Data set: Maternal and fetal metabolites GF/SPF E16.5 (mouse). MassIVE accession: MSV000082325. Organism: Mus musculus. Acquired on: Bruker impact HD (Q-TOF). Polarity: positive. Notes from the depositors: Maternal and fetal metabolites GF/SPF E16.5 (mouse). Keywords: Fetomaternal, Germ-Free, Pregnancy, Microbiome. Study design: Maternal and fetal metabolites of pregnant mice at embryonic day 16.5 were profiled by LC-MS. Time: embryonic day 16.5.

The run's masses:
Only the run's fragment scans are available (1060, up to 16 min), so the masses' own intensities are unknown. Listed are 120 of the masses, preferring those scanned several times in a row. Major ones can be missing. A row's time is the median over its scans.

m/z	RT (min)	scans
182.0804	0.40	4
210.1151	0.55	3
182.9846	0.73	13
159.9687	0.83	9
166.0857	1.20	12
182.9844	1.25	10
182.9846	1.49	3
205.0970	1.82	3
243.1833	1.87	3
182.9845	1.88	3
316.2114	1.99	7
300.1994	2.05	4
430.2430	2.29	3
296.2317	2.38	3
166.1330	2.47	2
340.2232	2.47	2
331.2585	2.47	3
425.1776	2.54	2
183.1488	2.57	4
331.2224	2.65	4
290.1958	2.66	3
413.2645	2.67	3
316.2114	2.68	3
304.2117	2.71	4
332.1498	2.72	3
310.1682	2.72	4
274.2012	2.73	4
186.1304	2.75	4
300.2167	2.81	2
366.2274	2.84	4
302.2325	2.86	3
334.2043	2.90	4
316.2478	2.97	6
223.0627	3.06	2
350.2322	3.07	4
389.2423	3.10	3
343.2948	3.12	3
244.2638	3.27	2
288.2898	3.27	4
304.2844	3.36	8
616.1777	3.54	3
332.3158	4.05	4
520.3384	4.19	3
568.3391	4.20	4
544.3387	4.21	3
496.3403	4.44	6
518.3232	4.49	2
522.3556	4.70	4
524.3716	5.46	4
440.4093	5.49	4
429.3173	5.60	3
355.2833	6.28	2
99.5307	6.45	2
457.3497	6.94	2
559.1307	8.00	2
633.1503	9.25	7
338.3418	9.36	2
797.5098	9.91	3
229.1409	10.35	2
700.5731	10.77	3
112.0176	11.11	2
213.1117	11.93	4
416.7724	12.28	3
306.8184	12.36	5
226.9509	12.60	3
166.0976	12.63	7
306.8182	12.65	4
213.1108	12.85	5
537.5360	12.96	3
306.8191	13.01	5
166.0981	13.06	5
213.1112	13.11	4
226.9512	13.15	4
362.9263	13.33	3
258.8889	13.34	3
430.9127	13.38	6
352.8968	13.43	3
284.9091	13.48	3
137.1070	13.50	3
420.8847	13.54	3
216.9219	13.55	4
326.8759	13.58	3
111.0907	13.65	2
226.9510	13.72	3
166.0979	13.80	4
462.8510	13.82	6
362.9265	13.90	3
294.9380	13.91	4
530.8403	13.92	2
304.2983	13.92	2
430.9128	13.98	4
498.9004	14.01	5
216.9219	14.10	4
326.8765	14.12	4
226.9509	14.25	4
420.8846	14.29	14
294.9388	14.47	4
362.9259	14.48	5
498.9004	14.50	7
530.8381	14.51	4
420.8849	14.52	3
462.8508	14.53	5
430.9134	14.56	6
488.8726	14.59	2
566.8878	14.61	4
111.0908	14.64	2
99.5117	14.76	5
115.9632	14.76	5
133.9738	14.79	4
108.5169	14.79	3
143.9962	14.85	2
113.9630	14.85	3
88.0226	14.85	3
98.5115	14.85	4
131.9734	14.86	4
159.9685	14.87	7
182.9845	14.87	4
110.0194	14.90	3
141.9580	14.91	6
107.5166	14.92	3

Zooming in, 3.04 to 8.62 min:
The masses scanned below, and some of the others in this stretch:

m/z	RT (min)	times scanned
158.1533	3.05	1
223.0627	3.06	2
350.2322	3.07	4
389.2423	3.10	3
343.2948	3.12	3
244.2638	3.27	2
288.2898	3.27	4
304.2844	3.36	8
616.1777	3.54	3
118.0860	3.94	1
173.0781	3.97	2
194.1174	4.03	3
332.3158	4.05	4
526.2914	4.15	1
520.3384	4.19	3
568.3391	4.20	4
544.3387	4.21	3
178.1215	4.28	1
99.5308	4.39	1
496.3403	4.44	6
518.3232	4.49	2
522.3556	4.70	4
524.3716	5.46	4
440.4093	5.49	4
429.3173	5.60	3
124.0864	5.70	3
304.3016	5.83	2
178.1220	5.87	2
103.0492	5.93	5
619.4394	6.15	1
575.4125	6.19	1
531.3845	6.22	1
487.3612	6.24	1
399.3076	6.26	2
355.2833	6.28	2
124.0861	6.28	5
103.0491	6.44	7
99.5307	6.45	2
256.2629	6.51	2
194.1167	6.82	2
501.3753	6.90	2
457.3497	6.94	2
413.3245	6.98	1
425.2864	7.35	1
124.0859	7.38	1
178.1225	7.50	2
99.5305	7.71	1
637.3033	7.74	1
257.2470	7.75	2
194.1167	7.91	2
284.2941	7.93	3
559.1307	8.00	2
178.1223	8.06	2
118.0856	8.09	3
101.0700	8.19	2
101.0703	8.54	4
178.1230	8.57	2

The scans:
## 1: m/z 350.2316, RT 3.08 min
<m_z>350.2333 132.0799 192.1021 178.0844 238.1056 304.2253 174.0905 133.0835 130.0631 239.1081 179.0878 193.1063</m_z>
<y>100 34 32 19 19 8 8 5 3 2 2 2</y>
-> C20H32NO4+; most likely C20H31NO4 as [M+H]+. No structure assigned. (p = 0.96).
Structure candidates for C20H31NO4 [M+H]+, most likely first:
  CCCCC(CC)COC(=O)CCNC(Cc1ccccc1)C(=O)O (in silico), p=0.16
  something else, p=0.84
Annotated peaks:
  350.2333 C20H32NO4+ precursor
  304.2253 C19H30NO2+ loss of CH2O2
  238.1056 C12H16NO4+
  192.1021 C11H14NO2+
  178.0844 C10H12NO2+
  174.0905 C11H12NO+
  132.0799 C9H10N+

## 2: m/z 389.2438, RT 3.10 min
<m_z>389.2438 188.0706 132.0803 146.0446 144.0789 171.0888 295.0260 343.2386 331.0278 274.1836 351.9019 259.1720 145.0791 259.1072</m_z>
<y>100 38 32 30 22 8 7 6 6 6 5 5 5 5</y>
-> C22H33N2O4+; most likely C22H32N2O4 as [M+H]+. No structure assigned. (p = 0.84).
Structure candidates for C22H32N2O4 [M+H]+, most likely first:
  O=C(CCCCCCCCCCO)NC(Cc1c[nH]c2ccccc12)C(=O)O, p=0.20
  something else, p=0.80
Annotated peaks:
  389.2438 C22H33N2O4+ precursor
  343.2386 C21H31N2O2+ loss of CH2O2
  259.1072 C14H15N2O3+
  188.0706 C11H10NO2+
  146.0446 C5H8NO4+
  132.0803 C9H10N+

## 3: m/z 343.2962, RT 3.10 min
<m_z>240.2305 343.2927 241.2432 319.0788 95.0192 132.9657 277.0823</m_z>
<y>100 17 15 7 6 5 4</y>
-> Best ion formula, uncertain: C19H39N2O3+. (p = 0.90). Likely class: Carboxylic acids and derivatives.
Annotated peaks:
  343.2927 C19H39N2O3+ precursor
  240.2305 C15H30NO+

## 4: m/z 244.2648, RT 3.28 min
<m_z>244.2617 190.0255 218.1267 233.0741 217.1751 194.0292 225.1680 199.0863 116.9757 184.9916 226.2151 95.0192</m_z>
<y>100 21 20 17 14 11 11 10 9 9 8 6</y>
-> Best ion formula, uncertain: C15H34NO+. A better scan would help confirm this. Much of the strong signal is not assigned to this ion.

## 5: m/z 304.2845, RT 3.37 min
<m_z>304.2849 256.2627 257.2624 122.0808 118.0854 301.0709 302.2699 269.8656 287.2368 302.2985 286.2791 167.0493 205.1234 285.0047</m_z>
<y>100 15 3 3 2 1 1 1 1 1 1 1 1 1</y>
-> Best ion formula, uncertain: C17H38NO3+. A better scan would help confirm this. (p = 0.82).
Annotated peaks:
  304.2849 C17H38NO3+ precursor
  256.2627 C16H34NO+ loss of CH4O2
  122.0808 C4H12NO3+
  118.0854 C5H12NO2+

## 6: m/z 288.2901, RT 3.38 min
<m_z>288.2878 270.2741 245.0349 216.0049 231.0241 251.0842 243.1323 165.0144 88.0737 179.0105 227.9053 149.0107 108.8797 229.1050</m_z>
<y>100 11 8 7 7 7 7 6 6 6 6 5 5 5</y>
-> Best ion formula, uncertain: C17H38NO2+.

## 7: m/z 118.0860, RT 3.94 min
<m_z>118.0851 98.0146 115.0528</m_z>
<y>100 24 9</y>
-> Best ion formula, uncertain: C5H12NO2+. A better scan would help confirm this.

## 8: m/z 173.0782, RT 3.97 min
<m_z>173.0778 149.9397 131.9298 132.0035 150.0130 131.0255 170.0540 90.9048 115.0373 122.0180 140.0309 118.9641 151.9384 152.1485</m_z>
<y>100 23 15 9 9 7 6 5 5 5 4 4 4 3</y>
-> Best ion formula, uncertain: C6H14NaO4+. This spectrum alone may not be enough to confirm it.

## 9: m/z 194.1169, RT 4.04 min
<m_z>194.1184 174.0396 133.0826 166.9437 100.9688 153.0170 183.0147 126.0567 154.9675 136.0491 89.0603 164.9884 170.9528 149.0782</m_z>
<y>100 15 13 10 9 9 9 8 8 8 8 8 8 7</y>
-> Best ion formula, uncertain: C11H16NO2+. A better scan would help confirm this.

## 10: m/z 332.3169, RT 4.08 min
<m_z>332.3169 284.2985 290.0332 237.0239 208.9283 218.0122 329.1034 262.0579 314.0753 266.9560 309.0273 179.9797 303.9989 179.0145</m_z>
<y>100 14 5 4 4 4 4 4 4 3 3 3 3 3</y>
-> Best ion formula, uncertain: C19H42NO3+. A better scan would help confirm this.

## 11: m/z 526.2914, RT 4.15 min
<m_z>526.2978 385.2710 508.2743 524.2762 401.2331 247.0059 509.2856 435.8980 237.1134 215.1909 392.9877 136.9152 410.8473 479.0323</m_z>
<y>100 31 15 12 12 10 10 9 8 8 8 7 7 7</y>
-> lysophosphatidylethanolamine; LPE 22:6; C27H44NO7P; [M+H]+. Double-bond position and branching are not determined.
Annotated peaks:
  509.2856 C27H44NO6P+•

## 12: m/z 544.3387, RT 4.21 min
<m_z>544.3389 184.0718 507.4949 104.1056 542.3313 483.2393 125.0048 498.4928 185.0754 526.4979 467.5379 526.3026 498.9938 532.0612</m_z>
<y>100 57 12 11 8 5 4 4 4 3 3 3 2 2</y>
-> LPC 20:4, C28H50NO7P, [M+H]+; lysophosphatidylcholine by its class-specific fragments.
Annotated peaks:
  544.3389 C28H51NO7P+ precursor
  184.0718 C5H15NO4P+
  104.1056 C5H14NO+

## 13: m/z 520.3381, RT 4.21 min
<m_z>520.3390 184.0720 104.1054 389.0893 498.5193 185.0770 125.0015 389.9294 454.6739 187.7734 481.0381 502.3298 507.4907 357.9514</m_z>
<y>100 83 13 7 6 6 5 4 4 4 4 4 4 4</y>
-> Lipid: LPC 18:2 (C26H50NO7P, [M+H]+). Double-bond position and branching are not determined.
Annotated peaks:
  520.3390 C26H51NO7P+ precursor
  502.3298 C26H49NO6P+ loss of H2O
  184.0720 C5H15NO4P+

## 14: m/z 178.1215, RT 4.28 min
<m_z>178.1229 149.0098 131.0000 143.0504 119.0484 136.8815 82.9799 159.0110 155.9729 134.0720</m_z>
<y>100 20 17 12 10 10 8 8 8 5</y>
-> Best ion formula, uncertain: C11H16NO+. A better scan would help confirm this.

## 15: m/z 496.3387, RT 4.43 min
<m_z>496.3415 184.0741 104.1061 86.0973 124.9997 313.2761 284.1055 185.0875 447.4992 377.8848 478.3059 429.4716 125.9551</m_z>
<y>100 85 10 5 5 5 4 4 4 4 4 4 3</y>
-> lysophosphatidylcholine; LPC 16:0; C24H50NO7P; [M+H]+. The spectrum gives chain length, not branching or attachment site.
Annotated peaks:
  496.3415 C24H51NO7P+ precursor
  124.9997 C2H6O4P+
  104.1061 C5H14NO+
  86.0973 C5H12N+

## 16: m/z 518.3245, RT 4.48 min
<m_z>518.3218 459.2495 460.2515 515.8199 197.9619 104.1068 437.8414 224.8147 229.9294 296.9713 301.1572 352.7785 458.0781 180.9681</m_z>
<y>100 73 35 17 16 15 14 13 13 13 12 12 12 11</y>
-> Comes out with scan 15, and together they fit one molecule, C24H50NO7P, as [M+H]+ there and [M+Na]+ here. That would make the ion C24H50NNaO7P+.

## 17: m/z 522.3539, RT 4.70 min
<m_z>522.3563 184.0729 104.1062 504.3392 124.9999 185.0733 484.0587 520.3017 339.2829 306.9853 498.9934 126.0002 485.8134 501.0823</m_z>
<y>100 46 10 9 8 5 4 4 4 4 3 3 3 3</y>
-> Level 3: LPC 18:1 | C26H52NO7P | [M+H]+. The chain is known only by its carbons and double bonds.
Annotated peaks:
  522.3563 C26H53NO7P+ precursor
  184.0729 C5H15NO4P+
  124.9999 C2H6O4P+
  104.1062 C5H14NO+

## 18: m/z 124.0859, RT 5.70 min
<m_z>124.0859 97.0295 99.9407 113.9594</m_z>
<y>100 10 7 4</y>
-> Best ion formula, uncertain: C6H10N3+. A better scan would help confirm this.

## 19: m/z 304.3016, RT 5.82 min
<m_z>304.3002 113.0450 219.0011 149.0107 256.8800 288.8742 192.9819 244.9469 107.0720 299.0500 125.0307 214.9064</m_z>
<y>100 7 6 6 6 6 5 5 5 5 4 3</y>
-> Best ion formula, uncertain: C21H38N+. A better scan would help confirm this.

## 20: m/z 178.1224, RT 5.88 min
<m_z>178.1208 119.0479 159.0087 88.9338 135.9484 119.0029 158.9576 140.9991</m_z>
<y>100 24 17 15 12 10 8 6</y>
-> Best ion formula, uncertain: C11H16NO+.

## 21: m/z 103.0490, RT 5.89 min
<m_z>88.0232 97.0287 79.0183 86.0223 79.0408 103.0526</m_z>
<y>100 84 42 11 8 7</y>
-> Neutral losses: NH3 to 86.0223. No confident formula. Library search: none.

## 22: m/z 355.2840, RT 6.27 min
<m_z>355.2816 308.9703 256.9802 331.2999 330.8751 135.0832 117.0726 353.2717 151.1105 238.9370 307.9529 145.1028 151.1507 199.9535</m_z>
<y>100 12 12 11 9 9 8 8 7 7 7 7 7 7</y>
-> The ion is C21H39O4+. A better scan would help confirm this.

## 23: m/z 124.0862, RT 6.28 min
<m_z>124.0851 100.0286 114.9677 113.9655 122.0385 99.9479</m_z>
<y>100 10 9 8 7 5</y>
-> Best ion formula, uncertain: C6H10N3+.

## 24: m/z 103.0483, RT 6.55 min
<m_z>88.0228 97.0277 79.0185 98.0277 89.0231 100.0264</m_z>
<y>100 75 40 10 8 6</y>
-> No confident formula. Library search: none.

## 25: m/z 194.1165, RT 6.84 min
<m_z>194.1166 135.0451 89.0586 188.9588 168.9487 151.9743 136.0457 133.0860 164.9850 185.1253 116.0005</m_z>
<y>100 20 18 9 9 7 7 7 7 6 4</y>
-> Best ion formula, uncertain: C11H16NO2+.

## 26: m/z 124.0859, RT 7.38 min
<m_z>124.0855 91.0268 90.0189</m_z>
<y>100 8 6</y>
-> The ion is C6H10N3+. A better scan would help confirm this.

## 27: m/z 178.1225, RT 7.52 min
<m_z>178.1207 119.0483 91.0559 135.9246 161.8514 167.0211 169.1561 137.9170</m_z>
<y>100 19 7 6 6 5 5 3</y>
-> Best ion formula, uncertain: C11H16NO+. A better scan would help confirm this.

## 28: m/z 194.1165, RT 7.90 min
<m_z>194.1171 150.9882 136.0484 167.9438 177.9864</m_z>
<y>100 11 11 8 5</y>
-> Best ion formula, uncertain: C11H16NO2+.

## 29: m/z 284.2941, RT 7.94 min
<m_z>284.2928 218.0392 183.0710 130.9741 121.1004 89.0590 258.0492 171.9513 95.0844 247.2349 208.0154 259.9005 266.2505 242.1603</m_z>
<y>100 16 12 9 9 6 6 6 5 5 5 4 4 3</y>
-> Best ion formula, uncertain: C18H38NO+.

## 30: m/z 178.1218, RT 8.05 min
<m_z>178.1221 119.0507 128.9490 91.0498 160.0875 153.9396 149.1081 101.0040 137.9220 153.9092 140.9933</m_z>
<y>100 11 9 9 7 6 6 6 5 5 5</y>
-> The ion is C11H16NO+. A better scan would help confirm this.

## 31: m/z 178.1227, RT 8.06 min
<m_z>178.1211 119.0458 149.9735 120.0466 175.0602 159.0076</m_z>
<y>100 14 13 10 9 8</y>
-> Best ion formula, uncertain: C11H16NO+.

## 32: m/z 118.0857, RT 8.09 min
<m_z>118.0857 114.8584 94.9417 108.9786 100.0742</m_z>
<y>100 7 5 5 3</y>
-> Best ion formula, uncertain: C5H12NO2+.

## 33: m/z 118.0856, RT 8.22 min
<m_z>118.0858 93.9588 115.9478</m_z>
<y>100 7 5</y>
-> Best ion formula, uncertain: C5H12NO2+. A better scan would help confirm this.

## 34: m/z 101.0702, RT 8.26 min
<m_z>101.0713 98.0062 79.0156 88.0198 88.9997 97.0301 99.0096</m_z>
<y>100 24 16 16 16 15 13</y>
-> Best ion formula, uncertain: C4H9N2O+. A better scan would help confirm this.

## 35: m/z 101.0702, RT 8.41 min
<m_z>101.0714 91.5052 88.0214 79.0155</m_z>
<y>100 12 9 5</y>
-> Best ion formula, uncertain: C4H9N2O+. A better scan would help confirm this.

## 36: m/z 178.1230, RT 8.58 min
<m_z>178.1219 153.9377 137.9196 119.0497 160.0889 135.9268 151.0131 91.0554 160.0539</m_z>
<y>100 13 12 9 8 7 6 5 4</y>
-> Best ion formula, uncertain: C11H16NO+.

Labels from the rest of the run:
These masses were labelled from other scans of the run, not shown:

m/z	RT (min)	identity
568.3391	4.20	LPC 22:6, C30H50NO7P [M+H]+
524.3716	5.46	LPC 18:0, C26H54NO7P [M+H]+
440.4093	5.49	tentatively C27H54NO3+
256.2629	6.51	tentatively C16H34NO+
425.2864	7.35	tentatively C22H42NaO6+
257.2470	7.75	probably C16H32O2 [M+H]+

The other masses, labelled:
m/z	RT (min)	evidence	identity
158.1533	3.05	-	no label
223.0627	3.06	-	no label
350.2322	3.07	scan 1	probably C20H31NO4 [M+H]+
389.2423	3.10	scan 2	probably C22H32N2O4 [M+H]+
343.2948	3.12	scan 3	tentatively C19H39N2O3+
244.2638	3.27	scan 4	tentatively C15H34NO+ (the spectrum may be mixed)
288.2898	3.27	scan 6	tentatively C17H38NO2+
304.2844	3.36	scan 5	tentatively C17H38NO3+
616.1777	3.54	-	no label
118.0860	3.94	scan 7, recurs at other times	tentatively C5H12NO2+ (perhaps background, or a peak's tail)
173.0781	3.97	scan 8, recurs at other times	tentatively C6H14NaO4+ (perhaps background, or a peak's tail)
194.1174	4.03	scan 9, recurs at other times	tentatively C11H16NO2+ (perhaps background, or a peak's tail)
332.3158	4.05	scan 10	tentatively C19H42NO3+
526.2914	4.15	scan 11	LPE 22:6, C27H44NO7P [M+H]+
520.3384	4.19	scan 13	LPC 18:2, C26H50NO7P [M+H]+
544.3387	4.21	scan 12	LPC 20:4, C28H50NO7P [M+H]+
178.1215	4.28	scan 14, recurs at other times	tentatively C11H16NO+ (perhaps background, or a peak's tail)
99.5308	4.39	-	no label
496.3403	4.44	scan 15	LPC 16:0, C24H50NO7P [M+H]+
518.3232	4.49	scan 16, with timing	probably [M+Na]+ of the molecule that gives 496.3403 (LPC 16:0)
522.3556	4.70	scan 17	LPC 18:1, C26H52NO7P [M+H]+
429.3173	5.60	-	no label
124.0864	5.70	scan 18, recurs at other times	tentatively C6H10N3+ (perhaps background, or a peak's tail)
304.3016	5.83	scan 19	tentatively C21H38N+
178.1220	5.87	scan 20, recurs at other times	tentatively C11H16NO+ (perhaps background, or a peak's tail)
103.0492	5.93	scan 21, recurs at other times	no label (perhaps background, or a peak's tail)
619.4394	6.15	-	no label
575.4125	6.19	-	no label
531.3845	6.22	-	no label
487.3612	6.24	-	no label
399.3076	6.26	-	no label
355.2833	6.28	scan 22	probably C21H39O4+
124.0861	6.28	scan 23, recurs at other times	tentatively C6H10N3+ (perhaps background, or a peak's tail)
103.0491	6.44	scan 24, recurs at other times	no label (perhaps background, or a peak's tail)
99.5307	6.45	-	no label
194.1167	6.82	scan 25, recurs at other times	tentatively C11H16NO2+ (perhaps background, or a peak's tail)
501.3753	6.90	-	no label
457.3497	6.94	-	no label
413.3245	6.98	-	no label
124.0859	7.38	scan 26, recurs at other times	probably C6H10N3+ (perhaps background, or a peak's tail)
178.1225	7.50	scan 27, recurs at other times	tentatively C11H16NO+ (perhaps background, or a peak's tail)
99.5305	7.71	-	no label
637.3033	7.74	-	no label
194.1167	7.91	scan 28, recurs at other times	tentatively C11H16NO2+ (perhaps background, or a peak's tail)
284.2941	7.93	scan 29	tentatively C18H38NO+
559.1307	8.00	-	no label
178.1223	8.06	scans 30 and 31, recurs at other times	probably C11H16NO+ (perhaps background, or a peak's tail)
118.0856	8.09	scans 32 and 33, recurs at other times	tentatively C5H12NO2+ (perhaps background, or a peak's tail)
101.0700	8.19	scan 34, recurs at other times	tentatively C4H9N2O+ (perhaps background, or a peak's tail)
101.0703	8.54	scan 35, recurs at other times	tentatively C4H9N2O+ (perhaps background, or a peak's tail)
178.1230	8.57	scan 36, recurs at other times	tentatively C11H16NO+ (perhaps background, or a peak's tail)

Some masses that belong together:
- At 4.44 min, 2 masses probably come from one molecule, LPC 16:0 (C24H50NO7P): 496.3403 [M+H]+ and 518.3232 [M+Na]+.